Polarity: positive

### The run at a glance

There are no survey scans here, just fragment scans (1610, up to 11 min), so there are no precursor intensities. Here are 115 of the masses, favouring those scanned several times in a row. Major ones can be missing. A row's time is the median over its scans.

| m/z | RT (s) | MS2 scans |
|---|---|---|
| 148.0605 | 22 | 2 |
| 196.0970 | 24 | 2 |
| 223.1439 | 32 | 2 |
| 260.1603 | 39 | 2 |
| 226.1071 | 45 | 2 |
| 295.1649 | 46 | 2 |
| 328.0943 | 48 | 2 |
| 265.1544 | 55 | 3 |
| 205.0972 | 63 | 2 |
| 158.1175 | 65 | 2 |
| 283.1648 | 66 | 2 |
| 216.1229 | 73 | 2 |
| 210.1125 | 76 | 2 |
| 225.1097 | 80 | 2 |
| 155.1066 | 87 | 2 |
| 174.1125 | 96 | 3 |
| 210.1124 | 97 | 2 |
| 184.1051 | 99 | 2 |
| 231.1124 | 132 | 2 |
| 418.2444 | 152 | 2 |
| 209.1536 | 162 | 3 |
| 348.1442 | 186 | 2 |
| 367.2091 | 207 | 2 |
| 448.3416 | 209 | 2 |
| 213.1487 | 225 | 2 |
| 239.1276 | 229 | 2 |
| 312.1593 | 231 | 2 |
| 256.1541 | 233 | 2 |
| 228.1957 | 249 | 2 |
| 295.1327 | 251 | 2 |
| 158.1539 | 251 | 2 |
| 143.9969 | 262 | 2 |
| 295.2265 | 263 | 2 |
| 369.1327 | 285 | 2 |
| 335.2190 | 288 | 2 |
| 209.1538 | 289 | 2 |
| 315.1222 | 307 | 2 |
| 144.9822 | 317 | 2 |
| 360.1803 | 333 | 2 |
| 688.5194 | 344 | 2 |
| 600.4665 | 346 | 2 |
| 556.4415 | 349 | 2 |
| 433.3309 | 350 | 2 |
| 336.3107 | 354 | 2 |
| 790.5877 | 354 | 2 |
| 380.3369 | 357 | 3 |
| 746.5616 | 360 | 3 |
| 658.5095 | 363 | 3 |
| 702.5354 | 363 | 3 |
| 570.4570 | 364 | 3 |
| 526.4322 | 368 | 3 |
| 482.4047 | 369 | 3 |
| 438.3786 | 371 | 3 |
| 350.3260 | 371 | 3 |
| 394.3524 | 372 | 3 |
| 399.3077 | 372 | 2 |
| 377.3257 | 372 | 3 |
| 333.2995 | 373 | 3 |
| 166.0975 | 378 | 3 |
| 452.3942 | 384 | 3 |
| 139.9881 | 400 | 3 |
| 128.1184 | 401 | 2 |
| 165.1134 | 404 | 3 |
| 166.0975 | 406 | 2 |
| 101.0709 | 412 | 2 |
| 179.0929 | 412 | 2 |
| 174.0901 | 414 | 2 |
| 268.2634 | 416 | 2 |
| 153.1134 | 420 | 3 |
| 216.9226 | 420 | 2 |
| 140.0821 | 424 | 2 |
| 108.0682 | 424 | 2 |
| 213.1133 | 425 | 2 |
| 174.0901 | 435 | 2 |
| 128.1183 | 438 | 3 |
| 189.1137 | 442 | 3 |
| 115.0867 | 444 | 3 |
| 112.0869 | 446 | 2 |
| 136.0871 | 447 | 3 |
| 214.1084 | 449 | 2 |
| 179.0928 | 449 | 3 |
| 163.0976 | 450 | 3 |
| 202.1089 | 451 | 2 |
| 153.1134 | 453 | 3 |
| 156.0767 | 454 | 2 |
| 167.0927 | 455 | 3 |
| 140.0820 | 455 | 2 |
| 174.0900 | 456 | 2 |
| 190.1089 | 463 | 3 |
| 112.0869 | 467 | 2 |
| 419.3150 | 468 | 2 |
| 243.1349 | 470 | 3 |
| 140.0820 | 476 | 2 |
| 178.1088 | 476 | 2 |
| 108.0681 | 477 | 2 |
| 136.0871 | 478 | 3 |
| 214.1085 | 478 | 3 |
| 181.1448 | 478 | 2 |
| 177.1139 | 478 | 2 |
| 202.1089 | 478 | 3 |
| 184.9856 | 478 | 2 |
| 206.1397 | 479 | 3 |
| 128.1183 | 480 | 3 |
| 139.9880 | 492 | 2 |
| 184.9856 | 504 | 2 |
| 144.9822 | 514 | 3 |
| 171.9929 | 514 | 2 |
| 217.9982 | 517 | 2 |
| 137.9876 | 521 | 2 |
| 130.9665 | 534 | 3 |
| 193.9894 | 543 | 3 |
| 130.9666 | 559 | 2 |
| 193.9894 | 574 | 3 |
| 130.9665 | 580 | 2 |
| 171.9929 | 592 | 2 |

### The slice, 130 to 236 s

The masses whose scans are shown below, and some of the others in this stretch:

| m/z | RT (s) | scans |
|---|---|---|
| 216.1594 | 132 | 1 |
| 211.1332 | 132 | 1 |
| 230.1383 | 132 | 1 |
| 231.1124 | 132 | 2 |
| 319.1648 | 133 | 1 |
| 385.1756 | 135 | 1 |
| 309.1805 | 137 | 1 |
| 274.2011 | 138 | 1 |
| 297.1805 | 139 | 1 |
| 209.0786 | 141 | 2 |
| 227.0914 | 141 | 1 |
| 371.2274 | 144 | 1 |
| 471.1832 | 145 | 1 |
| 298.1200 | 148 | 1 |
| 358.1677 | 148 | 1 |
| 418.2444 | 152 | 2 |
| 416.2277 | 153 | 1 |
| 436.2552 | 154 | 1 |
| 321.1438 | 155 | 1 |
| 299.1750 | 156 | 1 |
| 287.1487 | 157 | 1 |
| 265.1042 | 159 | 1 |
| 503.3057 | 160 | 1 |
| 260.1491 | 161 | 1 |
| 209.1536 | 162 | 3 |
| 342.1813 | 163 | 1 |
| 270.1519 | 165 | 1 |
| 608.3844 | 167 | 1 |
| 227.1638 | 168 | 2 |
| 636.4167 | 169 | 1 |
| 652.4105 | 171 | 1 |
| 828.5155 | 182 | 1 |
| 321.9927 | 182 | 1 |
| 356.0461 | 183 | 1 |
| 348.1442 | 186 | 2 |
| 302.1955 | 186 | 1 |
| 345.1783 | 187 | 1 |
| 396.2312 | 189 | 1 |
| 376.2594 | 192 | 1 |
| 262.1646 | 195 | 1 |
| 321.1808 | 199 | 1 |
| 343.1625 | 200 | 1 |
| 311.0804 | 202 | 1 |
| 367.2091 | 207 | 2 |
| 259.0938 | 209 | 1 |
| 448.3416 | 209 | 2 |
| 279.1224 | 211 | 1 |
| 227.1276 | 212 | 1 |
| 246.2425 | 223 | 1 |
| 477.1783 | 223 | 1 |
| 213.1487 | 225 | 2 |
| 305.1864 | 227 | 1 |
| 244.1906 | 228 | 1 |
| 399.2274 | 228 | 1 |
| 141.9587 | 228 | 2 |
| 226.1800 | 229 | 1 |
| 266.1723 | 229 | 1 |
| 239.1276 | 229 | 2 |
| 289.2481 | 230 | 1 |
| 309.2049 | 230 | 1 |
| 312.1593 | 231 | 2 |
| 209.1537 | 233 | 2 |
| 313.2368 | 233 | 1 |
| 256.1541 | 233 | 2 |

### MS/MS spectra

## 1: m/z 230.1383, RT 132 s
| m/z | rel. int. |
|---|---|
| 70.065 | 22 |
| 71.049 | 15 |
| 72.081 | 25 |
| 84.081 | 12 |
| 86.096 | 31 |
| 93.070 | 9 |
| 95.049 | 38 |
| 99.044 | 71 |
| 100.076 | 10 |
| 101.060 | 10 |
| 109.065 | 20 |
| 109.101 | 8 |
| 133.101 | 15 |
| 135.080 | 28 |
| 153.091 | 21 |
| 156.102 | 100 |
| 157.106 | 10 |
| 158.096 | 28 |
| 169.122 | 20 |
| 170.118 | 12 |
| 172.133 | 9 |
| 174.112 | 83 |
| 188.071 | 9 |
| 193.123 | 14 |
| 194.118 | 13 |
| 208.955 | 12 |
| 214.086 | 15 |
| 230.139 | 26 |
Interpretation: Ion C11H20NO4+, likely [M+H]+ of C11H19NO4; structure open.
Peaks: 230.139 C11H20NO4+ precursor; 194.118 C11H16NO2+ (loss of 2 H2O); 174.112 C8H16NO3+ (loss of C3H4O); 172.133 C9H18NO2+ (loss of C2H2O2); 170.118 C9H16NO2+ (loss of C2H4O2); 169.122 C10H17O2+ (loss of CH3NO2); 158.096 C11H12N+; 156.102 C8H14NO2+ (loss of C3H6O2); 153.091 C9H13O2+ (loss of C2H7NO2); 135.080 C9H11O+; 133.101 C10H13+; 109.101 C8H13+; 109.065 C7H9O+; 101.060 C5H9O2+; 100.076 C5H10NO+; 99.044 C5H7O2+; 95.049 C6H7O+; 93.070 C7H9+; 86.096 C5H12N+; 84.081 C5H10N+; 72.081 C4H10N+; 71.049 C4H7O+; 70.065 C4H8N+

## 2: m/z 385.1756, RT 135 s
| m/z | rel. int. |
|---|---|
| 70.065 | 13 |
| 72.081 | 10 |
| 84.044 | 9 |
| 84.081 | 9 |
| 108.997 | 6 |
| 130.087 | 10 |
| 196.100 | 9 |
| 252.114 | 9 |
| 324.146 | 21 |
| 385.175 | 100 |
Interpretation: Ion formula probably C21H25N2O5+.
Peaks: 385.175 C21H25N2O5+ precursor; 324.146 C19H20N2O3+•; 252.114 C17H16O2+•; 196.100 C13H12N2+•; 130.087 C6H12NO2+; 84.081 C5H10N+; 84.044 C4H6NO+; 72.081 C4H10N+; 70.065 C4H8N+

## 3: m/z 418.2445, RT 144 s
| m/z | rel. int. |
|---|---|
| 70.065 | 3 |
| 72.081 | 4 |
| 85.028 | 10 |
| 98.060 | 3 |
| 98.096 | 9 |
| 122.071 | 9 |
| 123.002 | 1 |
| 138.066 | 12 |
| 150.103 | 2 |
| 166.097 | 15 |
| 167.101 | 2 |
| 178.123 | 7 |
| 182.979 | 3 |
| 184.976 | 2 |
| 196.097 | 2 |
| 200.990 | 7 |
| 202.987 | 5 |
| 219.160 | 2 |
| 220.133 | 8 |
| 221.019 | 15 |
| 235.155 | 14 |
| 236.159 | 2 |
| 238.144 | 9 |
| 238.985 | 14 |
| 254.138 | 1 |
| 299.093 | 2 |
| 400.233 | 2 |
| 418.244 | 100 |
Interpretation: Ion C21H32N5O4+, likely [M+H]+ of C21H31N5O4; structure open.
Ranked candidates for C21H31N5O4 [M+H]+: O=C1CC2(CCCC2)C(O)C(=O)N1CCCCN1CCN(c2ncc(O)cn2)CC1, p=33%; none of these, p=67%
Peaks: 418.244 C21H32N5O4+ precursor; 400.233 C21H30N5O3+ (loss of H2O); 254.138 C13H20NO4+; 238.144 C13H20NO3+; 235.155 C12H19N4O+; 220.133 C13H18NO2+; 196.097 C10H14NO3+; 178.123 C11H16NO+; 166.097 C8H12N3O+; 150.103 C8H12N3+; 138.066 C6H8N3O+; 122.071 C6H8N3+; 98.096 C6H12N+; 98.060 C5H8NO+; 85.028 C4H5O2+; 72.081 C4H10N+; 70.065 C4H8N+

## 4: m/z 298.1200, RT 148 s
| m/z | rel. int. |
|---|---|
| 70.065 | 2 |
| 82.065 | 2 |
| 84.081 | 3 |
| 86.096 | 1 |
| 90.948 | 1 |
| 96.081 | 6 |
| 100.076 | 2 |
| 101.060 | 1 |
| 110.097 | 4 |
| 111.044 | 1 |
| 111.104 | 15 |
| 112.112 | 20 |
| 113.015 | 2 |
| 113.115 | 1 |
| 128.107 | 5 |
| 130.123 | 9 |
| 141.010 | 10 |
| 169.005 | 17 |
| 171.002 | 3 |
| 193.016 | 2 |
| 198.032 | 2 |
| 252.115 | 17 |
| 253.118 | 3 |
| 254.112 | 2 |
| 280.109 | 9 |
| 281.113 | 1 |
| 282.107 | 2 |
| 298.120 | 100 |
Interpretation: Ion C15H21ClNO3+, likely [M+H]+ of C15H20ClNO3; structure open. Class: Carboxylic acids and derivatives.
Peaks: 298.120 C15H21ClNO3+ precursor; 280.109 C15H19ClNO2+ (loss of H2O); 252.115 C14H19ClNO+ (loss of CH2O2); 198.032 C9H9ClNO2+; 169.005 C8H6ClO2+; 141.010 C7H6ClO+; 130.123 C7H16NO+; 128.107 C7H14NO+; 113.015 C6H6Cl+; 112.112 C7H14N+; 111.044 C6H7O2+; 110.097 C7H12N+; 101.060 C5H9O2+; 100.076 C5H10NO+; 96.081 C6H10N+; 86.096 C5H12N+; 84.081 C5H10N+; 82.065 C5H8N+; 70.065 C4H8N+

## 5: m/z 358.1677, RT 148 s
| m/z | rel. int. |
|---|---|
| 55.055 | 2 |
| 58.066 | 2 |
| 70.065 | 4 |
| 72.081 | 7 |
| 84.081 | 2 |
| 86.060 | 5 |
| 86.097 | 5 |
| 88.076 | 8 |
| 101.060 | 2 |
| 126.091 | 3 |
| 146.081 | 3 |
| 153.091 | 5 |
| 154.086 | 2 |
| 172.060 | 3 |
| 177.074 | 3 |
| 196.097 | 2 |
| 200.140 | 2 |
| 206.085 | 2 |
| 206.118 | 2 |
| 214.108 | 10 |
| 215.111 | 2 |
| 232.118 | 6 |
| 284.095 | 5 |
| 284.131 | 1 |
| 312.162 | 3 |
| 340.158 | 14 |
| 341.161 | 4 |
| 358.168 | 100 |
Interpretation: Level 4: C17H28NO5S+.
Peaks: 358.168 C17H28NO5S+ precursor; 340.158 C17H26NO4S+ (loss of H2O); 312.162 C16H26NO3S+ (loss of CH2O2); 284.131 C14H22NO3S+ (loss of C3H6O2); 284.095 C13H18NO4S+ (loss of C4H10O); 232.118 C10H18NO5+; 214.108 C10H16NO4+; 206.118 C12H16NO2+; 206.085 C8H16NO3S+; 196.097 C10H14NO3+; 177.074 C11H13S+; 172.060 C7H10NO4+; 154.086 C8H12NO2+; 153.091 C9H13O2+; 146.081 C6H12NO3+; 126.091 C7H12NO+; 101.060 C5H9O2+; 88.076 C4H10NO+; 86.097 C5H12N+; 86.060 C4H8NO+; 84.081 C5H10N+; 72.081 C4H10N+; 70.065 C4H8N+; 58.066 C3H8N+; 55.055 C4H7+

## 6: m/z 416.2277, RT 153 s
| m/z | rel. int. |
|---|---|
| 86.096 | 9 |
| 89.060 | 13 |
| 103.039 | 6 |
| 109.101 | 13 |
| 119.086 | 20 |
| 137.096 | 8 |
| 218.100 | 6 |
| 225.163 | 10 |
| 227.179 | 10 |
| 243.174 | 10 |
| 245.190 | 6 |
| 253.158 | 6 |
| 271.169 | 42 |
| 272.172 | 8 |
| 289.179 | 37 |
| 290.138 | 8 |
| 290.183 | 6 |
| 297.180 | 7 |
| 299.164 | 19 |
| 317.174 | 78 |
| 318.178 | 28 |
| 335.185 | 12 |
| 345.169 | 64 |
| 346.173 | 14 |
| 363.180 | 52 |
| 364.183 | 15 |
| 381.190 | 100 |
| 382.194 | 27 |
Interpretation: Ion C20H34NO8+, likely [M+NH4]+ of C20H30O8; structure open.
Peaks: 381.190 C20H29O7+ (loss of H2O + NH3); 363.180 C20H27O6+ (loss of 2 H2O + NH3); 345.169 C20H25O5+; 335.185 C19H27O5+; 317.174 C19H25O4+; 299.164 C19H23O3+; 289.179 C18H25O3+; 271.169 C18H23O2+; 253.158 C18H21O+; 245.190 C17H25O+; 243.174 C17H23O+; 227.179 C17H23+; 225.163 C17H21+; 137.096 C9H13O+; 119.086 C9H11+; 109.101 C8H13+; 103.039 C4H7O3+; 89.060 C4H9O2+

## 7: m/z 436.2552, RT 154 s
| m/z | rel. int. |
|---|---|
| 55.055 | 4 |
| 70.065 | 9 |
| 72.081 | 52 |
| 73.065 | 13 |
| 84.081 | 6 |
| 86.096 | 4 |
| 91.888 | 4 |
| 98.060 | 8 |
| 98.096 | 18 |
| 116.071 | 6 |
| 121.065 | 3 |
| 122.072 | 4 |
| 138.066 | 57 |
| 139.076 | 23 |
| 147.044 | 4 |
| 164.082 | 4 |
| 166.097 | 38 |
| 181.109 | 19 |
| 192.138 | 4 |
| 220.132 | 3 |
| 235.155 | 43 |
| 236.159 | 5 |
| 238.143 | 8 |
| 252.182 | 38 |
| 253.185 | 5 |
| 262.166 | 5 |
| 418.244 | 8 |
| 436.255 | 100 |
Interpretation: Ion formula probably C21H34N5O5+. Another ion of the same compound would help confirm this.
Peaks: 436.255 C21H34N5O5+ precursor; 418.244 C21H32N5O4+ (loss of H2O); 262.166 C13H20N5O+; 252.182 C12H22N5O+; 238.143 C13H20NO3+; 235.155 C12H19N4O+; 220.132 C13H18NO2+; 192.138 C12H18NO+; 181.109 C8H13N4O+; 166.097 C8H12N3O+; 164.082 C8H10N3O+; 147.044 C9H7O2+; 139.076 C8H11O2+; 138.066 C6H8N3O+; 122.072 C6H8N3+; 121.065 C8H9O+; 116.071 C5H10NO2+; 98.096 C6H12N+; 98.060 C5H8NO+; 86.096 C5H12N+; 84.081 C5H10N+; 73.065 C4H9O+; 72.081 C4H10N+; 70.065 C4H8N+; 55.055 C4H7+

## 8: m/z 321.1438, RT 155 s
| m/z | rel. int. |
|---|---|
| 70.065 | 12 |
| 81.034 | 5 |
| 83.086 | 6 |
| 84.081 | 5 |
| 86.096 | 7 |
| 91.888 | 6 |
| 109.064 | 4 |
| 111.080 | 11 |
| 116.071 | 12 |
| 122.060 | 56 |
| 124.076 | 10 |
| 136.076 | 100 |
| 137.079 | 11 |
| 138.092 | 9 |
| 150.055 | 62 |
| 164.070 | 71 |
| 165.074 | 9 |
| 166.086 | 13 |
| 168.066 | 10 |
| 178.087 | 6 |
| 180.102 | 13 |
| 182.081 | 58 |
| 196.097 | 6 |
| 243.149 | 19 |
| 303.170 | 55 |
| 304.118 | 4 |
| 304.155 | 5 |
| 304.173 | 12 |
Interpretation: Ion formula probably C16H21N2O5+. The call may need more than this one scan.
Peaks: 304.118 C16H18NO5+ (loss of NH3); 243.149 C15H19N2O+ (loss of CH2O4); 196.097 C10H14NO3+; 182.081 C9H12NO3+; 180.102 C10H14NO2+; 178.087 C10H12NO2+; 168.066 C8H10NO3+; 166.086 C9H12NO2+; 164.070 C9H10NO2+; 150.055 C8H8NO2+; 138.092 C8H12NO+; 136.076 C8H10NO+; 124.076 C7H10NO+; 122.060 C7H8NO+; 116.071 C5H10NO2+; 111.080 C7H11O+; 109.064 C7H9O+; 86.096 C5H12N+; 84.081 C5H10N+; 83.086 C6H11+; 81.034 C5H5O+; 70.065 C4H8N+

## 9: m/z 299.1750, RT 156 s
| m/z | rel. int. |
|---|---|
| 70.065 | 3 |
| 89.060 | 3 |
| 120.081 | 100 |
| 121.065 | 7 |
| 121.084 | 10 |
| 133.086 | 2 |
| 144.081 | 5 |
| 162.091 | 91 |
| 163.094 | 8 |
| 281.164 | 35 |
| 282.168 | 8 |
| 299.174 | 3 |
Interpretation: The ion is C18H23N2O2+. Class: Benzene and substituted derivatives.
Peaks: 299.174 C18H23N2O2+ precursor; 281.164 C18H21N2O+ (loss of H2O); 162.091 C10H12NO+; 144.081 C10H10N+; 121.065 C8H9O+; 120.081 C8H10N+

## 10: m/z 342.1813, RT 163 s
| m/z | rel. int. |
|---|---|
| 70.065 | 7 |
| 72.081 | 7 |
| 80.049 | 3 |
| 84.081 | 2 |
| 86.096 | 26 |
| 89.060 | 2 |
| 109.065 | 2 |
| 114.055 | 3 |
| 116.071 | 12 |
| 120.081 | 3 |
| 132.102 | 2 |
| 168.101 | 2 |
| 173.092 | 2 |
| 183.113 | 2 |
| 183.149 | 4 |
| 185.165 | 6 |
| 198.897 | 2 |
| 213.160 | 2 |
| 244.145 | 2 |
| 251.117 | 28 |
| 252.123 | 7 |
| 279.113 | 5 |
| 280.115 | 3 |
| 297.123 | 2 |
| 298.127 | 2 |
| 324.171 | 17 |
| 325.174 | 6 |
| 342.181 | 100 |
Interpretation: Ion formula probably C19H24N3O3+. Another ion of the same compound would help confirm this.
Peaks: 342.181 C19H24N3O3+ precursor; 324.171 C19H22N3O2+ (loss of H2O); 297.123 C17H17N2O3+ (loss of C2H7N); 279.113 C17H15N2O2+; 251.117 C16H15N2O+ (loss of C3H9NO2); 244.145 C14H18N3O+ (loss of C5H6O2); 183.149 C10H19N2O+; 183.113 C9H15N2O2+; 173.092 C7H13N2O3+; 168.101 C9H14NO2+; 132.102 C6H14NO2+; 120.081 C8H10N+; 116.071 C5H10NO2+; 114.055 C5H8NO2+; 109.065 C7H9O+; 86.096 C5H12N+; 84.081 C5H10N+; 80.049 C5H6N+; 72.081 C4H10N+; 70.065 C4H8N+

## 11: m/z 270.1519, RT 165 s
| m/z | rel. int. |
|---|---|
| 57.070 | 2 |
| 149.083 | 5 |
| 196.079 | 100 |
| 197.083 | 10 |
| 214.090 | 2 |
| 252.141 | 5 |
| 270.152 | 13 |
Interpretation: Ion C14H24NO2S+, likely [M+H]+ of C14H23NO2S; structure open.
Ranked candidates for C14H23NO2S [M+H]+: CSc1cc(C(O)C(C)NC(C)(C)C)ccc1O (in silico), p=13%; none of these, p=87%
Peaks: 270.152 C14H24NO2S+ precursor; 252.141 C14H22NOS+ (loss of H2O); 196.079 C10H14NOS+ (loss of C4H10O)

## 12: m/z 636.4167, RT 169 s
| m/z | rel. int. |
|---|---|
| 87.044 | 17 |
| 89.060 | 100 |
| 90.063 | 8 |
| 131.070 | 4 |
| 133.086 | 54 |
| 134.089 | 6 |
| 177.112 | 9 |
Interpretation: Ion C28H62NO14+, likely [M+NH4]+ of C28H58O14; structure open. Class: Organooxygen compounds.
Ranked candidates for C28H58O14 [M+NH4]+: CCOCCOCCOCCOCCOCCOCCOCCOCCOCCOCCOCCOCCOCCO, p=19%; OCCOCCOCCOCCOCCOCCOCCCCOCCOCCOCCOCCOCCOCCO (in silico), p=13%; none of these, p=68%
Peaks: 177.112 C8H17O4+; 133.086 C6H13O3+; 131.070 C6H11O3+; 89.060 C4H9O2+; 87.044 C4H7O2+

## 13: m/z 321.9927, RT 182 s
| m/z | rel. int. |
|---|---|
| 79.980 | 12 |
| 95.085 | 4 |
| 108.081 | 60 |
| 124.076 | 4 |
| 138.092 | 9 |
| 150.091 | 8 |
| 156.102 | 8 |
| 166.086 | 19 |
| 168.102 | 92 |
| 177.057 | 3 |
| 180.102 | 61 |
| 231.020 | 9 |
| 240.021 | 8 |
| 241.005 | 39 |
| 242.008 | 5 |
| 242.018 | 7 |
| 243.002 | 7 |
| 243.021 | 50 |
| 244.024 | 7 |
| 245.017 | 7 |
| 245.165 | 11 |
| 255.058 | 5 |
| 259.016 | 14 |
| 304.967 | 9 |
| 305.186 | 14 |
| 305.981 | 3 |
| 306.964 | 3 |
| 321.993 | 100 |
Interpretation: Ion C14H9ClNO4S+, likely [M+H]+ of C14H8ClNO4S; structure open. Some main peaks are unassigned, so the spectrum may be mixed.

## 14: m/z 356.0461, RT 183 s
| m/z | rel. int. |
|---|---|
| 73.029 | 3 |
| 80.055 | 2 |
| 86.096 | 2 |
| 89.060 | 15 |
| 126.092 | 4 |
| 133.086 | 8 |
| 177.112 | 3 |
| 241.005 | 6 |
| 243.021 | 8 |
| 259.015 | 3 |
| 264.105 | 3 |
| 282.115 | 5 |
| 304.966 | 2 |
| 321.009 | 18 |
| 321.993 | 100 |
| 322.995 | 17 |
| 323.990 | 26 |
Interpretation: chlorthalidone, NS(=O)(=O)c1cc(C2(O)NC(=O)c3ccccc32)ccc1Cl; C14H11ClN2O4S, [M+NH4]+. No standard was run. Some main peaks are unassigned, so the spectrum may be mixed.

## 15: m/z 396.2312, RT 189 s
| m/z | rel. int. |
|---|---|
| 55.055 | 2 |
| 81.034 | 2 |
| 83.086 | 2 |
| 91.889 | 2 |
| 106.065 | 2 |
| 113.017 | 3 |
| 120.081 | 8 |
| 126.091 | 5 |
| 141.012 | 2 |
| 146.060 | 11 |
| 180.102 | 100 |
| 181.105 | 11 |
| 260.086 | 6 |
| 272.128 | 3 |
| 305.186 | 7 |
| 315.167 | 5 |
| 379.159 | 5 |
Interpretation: Low-mass fragments fit 126.091 C7H12NO+, 120.081 C8H10N+. Candidate ion formulas, none certain: C20H34N3O3S+, score 0.36. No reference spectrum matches.

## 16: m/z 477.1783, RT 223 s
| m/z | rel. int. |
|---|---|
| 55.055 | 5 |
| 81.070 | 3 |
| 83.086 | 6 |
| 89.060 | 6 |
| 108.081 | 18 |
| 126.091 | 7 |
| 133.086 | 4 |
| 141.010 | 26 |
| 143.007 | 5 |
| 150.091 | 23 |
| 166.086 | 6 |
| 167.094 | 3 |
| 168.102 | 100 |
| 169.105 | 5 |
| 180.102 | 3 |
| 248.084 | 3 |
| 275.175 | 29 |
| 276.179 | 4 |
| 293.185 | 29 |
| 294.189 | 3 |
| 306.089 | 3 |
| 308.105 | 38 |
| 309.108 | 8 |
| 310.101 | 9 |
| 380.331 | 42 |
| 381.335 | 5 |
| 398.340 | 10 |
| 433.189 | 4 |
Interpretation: Low-mass fragments fit 166.086 C9H12NO2+, 150.091 C9H12NO+, 126.091 C7H12NO+, 108.081 C7H10N+, 89.060 C4H9O2+, 83.086 C6H11+. No formula scored well. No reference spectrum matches.

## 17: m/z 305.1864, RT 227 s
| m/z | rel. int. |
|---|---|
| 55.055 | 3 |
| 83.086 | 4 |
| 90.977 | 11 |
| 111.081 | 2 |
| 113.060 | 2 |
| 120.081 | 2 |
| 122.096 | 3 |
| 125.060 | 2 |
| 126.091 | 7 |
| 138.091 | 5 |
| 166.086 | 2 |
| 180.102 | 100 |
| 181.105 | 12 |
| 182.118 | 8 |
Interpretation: Ion formula probably C17H25N2O3+. May be an in-source fragment.
Peaks: 182.118 C10H16NO2+; 180.102 C10H14NO2+; 138.091 C8H12NO+; 126.091 C7H12NO+; 83.086 C6H11+

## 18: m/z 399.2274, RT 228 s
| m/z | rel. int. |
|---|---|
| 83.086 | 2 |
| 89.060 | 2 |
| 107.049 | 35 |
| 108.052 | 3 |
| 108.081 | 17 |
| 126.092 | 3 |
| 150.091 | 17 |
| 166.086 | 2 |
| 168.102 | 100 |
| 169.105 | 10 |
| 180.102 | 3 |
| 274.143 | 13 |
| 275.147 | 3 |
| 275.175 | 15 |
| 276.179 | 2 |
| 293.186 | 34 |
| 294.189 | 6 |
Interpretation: Ion C23H31N2O4+, likely [M+H]+ of C23H30N2O4; structure open.
Peaks: 293.186 C16H25N2O3+; 275.175 C16H23N2O2+; 274.143 C16H20NO3+; 168.102 C9H14NO2+; 150.091 C9H12NO+; 108.081 C7H10N+; 107.049 C7H7O+

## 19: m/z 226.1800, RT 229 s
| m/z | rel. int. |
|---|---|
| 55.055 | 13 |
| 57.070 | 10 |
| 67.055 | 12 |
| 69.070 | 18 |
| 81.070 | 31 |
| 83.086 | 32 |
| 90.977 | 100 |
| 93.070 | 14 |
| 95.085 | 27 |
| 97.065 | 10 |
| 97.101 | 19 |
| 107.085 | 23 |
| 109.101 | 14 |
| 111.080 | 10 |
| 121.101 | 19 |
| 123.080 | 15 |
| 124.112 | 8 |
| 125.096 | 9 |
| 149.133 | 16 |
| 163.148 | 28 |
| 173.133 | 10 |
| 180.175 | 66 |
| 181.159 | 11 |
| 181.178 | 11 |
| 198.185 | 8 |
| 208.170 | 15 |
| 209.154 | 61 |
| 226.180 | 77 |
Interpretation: Ion formula probably C13H24NO2+.
Peaks: 226.180 C13H24NO2+ precursor; 209.154 C13H21O2+ (loss of NH3); 208.170 C13H22NO+ (loss of H2O); 198.185 C12H24NO+ (loss of CO); 181.159 C12H21O+ (loss of CH3NO); 180.175 C12H22N+ (loss of CH2O2); 173.133 C13H17+ (loss of 2 H2O + NH3); 163.148 C12H19+ (loss of CH5NO2); 149.133 C11H17+ (loss of C2H7NO2); 125.096 C8H13O+; 124.112 C8H14N+; 123.080 C8H11O+; 121.101 C9H13+; 111.080 C7H11O+; 109.101 C8H13+; 107.085 C8H11+; 97.101 C7H13+; 97.065 C6H9O+; 95.085 C7H11+; 93.070 C7H9+; 83.086 C6H11+; 81.070 C6H9+; 69.070 C5H9+; 67.055 C5H7+; 57.070 C4H9+; 55.055 C4H7+

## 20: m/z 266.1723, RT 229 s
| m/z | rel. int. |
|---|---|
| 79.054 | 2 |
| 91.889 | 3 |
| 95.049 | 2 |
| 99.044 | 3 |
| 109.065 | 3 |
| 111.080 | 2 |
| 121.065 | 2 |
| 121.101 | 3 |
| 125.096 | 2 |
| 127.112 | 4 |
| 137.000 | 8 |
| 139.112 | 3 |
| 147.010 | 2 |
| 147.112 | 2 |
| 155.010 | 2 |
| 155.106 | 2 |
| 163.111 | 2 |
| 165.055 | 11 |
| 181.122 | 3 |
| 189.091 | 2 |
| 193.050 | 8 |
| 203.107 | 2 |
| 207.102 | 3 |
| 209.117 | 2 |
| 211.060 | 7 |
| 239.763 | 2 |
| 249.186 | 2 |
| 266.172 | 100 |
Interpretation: Ion formula probably C13H25NNaO3+. Another ion of the same compound would help confirm this.

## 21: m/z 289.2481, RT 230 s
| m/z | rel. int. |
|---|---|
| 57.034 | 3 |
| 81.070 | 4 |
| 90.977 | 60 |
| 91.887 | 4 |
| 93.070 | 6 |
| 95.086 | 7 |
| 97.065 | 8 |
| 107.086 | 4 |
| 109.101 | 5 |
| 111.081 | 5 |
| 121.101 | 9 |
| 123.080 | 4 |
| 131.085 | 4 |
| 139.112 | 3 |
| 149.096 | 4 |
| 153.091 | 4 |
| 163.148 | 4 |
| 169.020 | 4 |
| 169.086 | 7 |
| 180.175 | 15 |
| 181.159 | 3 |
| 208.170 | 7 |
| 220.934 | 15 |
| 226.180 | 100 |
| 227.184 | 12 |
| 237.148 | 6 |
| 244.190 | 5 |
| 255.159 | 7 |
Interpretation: Ion formula probably C15H33N2O3+.
Ranked candidates for C15H29NO3 [M+NH4]+: CCNC(=O)CCCCCCCCCCCC(=O)O (in silico), p=4%; Gly-C13:0, CCCCCCCCCCCCC(=O)NCC(=O)O, p=4%; CN(C)C(=O)CCCCCCCCCCCC(=O)O (in silico), p=3%; none of these, p=89%
Peaks: 244.190 C13H26NO3+ (loss of C2H7N); 226.180 C13H24NO2+; 208.170 C13H22NO+; 180.175 C12H22N+; 149.096 C10H13O+; 121.101 C9H13+; 111.081 C7H11O+; 109.101 C8H13+; 107.086 C8H11+; 97.065 C6H9O+; 95.086 C7H11+; 93.070 C7H9+; 81.070 C6H9+

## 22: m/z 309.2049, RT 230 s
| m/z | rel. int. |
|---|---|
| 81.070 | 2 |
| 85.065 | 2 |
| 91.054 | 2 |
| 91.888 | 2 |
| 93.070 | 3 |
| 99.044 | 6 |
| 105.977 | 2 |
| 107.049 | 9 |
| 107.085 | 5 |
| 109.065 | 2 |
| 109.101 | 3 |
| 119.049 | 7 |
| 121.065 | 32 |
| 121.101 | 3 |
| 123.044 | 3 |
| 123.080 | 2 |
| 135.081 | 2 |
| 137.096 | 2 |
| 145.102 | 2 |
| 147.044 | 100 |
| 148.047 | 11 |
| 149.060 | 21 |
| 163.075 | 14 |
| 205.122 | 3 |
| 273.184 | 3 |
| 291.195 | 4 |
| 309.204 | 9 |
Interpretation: Ion formula probably C18H29O4+. This scan alone may not settle the call.
Peaks: 309.204 C18H29O4+ precursor; 291.195 C18H27O3+ (loss of H2O); 163.075 C10H11O2+; 149.060 C9H9O2+; 147.044 C9H7O2+; 121.065 C8H9O+; 119.049 C8H7O+; 107.085 C8H11+; 107.049 C7H7O+; 99.044 C5H7O2+

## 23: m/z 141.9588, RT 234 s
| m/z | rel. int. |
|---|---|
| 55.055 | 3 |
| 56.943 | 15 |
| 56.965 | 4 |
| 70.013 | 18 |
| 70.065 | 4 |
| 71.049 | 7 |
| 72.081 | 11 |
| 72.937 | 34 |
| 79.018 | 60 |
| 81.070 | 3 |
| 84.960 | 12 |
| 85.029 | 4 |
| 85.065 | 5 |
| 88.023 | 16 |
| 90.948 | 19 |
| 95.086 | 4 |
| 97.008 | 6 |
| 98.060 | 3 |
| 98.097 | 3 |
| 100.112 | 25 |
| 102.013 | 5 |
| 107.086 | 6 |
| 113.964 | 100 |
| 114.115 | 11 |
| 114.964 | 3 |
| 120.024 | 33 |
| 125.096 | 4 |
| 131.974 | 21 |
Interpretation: Probably not a sample metabolite as such: iron adduct ion, FeC3H4NO2+.

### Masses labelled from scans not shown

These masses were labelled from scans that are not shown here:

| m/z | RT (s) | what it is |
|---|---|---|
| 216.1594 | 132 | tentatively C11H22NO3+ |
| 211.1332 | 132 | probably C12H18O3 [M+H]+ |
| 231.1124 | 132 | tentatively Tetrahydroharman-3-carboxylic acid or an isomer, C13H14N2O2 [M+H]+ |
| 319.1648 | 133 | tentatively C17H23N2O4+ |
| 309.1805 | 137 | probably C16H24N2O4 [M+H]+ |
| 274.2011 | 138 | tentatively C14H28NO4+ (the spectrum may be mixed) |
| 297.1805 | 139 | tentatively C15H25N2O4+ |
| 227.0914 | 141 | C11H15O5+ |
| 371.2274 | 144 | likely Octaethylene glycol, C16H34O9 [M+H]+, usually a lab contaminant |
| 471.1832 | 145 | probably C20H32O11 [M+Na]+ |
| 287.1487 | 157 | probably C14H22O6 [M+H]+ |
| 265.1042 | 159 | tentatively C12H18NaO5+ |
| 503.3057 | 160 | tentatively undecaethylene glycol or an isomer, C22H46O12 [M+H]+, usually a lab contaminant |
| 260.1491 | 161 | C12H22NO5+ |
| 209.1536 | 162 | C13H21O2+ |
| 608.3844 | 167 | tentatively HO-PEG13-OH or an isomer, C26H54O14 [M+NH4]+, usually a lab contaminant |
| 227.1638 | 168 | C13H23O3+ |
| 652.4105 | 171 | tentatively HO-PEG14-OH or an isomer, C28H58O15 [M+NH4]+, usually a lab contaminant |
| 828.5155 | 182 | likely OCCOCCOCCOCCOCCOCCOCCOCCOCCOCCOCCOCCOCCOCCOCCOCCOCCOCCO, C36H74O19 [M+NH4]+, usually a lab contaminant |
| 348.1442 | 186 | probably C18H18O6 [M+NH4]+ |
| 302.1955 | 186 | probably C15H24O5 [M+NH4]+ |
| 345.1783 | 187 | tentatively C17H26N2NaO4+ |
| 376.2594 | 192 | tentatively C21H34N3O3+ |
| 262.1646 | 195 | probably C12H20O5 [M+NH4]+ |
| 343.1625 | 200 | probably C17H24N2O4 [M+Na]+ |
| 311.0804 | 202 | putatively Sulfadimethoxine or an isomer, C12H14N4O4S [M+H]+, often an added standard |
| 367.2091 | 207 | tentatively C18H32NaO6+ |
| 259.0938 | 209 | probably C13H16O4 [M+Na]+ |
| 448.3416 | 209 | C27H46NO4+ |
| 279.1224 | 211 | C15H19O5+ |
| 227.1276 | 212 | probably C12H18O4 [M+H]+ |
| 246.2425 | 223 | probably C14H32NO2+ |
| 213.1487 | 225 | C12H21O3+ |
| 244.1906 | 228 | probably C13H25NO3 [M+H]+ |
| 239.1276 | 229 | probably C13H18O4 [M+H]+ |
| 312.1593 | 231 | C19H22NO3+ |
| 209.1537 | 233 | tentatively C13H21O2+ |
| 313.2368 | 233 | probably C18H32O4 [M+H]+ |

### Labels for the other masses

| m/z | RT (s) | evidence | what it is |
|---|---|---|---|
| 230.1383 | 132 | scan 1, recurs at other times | probably C11H19NO4 [M+H]+ (perhaps background, or a peak's tail) |
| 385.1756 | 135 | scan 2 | tentatively C21H25N2O5+ |
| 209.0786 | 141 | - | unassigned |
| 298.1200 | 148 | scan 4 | probably C15H20ClNO3 [M+H]+ |
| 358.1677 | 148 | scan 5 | C17H28NO5S+ |
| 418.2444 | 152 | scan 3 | probably C21H31N5O4 [M+H]+ |
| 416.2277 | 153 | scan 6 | probably C20H30O8 [M+NH4]+ |
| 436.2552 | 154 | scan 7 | tentatively C21H34N5O5+ |
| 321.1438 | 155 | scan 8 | tentatively C16H21N2O5+ |
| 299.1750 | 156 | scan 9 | C18H23N2O2+ |
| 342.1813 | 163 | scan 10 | tentatively C19H24N3O3+ |
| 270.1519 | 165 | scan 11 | probably C14H23NO2S [M+H]+ |
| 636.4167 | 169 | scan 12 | probably C28H58O14 [M+NH4]+ |
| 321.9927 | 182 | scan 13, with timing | probably [M+H-NH3]+ of the molecule that gives 356.0461 (likely chlorthalidone) |
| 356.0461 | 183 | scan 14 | likely chlorthalidone, C14H11ClN2O4S [M+NH4]+ (the spectrum may be mixed) |
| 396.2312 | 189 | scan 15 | unassigned |
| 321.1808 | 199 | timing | probably [M+H]+ of the molecule that gives 343.1625 (C17H24N2O4) |
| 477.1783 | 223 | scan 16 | unassigned |
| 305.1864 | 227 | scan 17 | tentatively C17H25N2O3+ |
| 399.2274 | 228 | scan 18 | probably C23H30N2O4 [M+H]+ |
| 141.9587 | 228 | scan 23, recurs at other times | probably an iron adduct ion (perhaps background, or a peak's tail) |
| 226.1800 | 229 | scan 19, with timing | probably [M+H-H2O]+ of the molecule that gives 244.1906 (C13H25NO3) |
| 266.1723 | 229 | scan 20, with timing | probably [M+Na]+ of the molecule that gives 244.1906 (C13H25NO3) |
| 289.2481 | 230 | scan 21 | tentatively C15H33N2O3+ |
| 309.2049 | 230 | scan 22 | tentatively C18H29O4+ |
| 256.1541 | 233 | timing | probably [M+NH4]+ of the molecule that gives 239.1276 (C13H18O4) |

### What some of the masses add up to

- At 183 s, 2 masses probably come from one molecule, likely chlorthalidone (C14H11ClN2O4S): 356.0461 [M+NH4]+ and 321.9927 [M+H-NH3]+.
- At 200 s, 2 masses probably come from one molecule, C17H24N2O4: 343.1625 [M+Na]+ and 321.1808 [M+H]+.
- At 228 s, 3 masses probably come from one molecule, C13H25NO3: 244.1906 [M+H]+, 266.1723 [M+Na]+ and 226.1800 [M+H-H2O]+.
- At 229 s, 2 masses probably come from one molecule, C13H18O4: 239.1276 [M+H]+ and 256.1541 [M+NH4]+.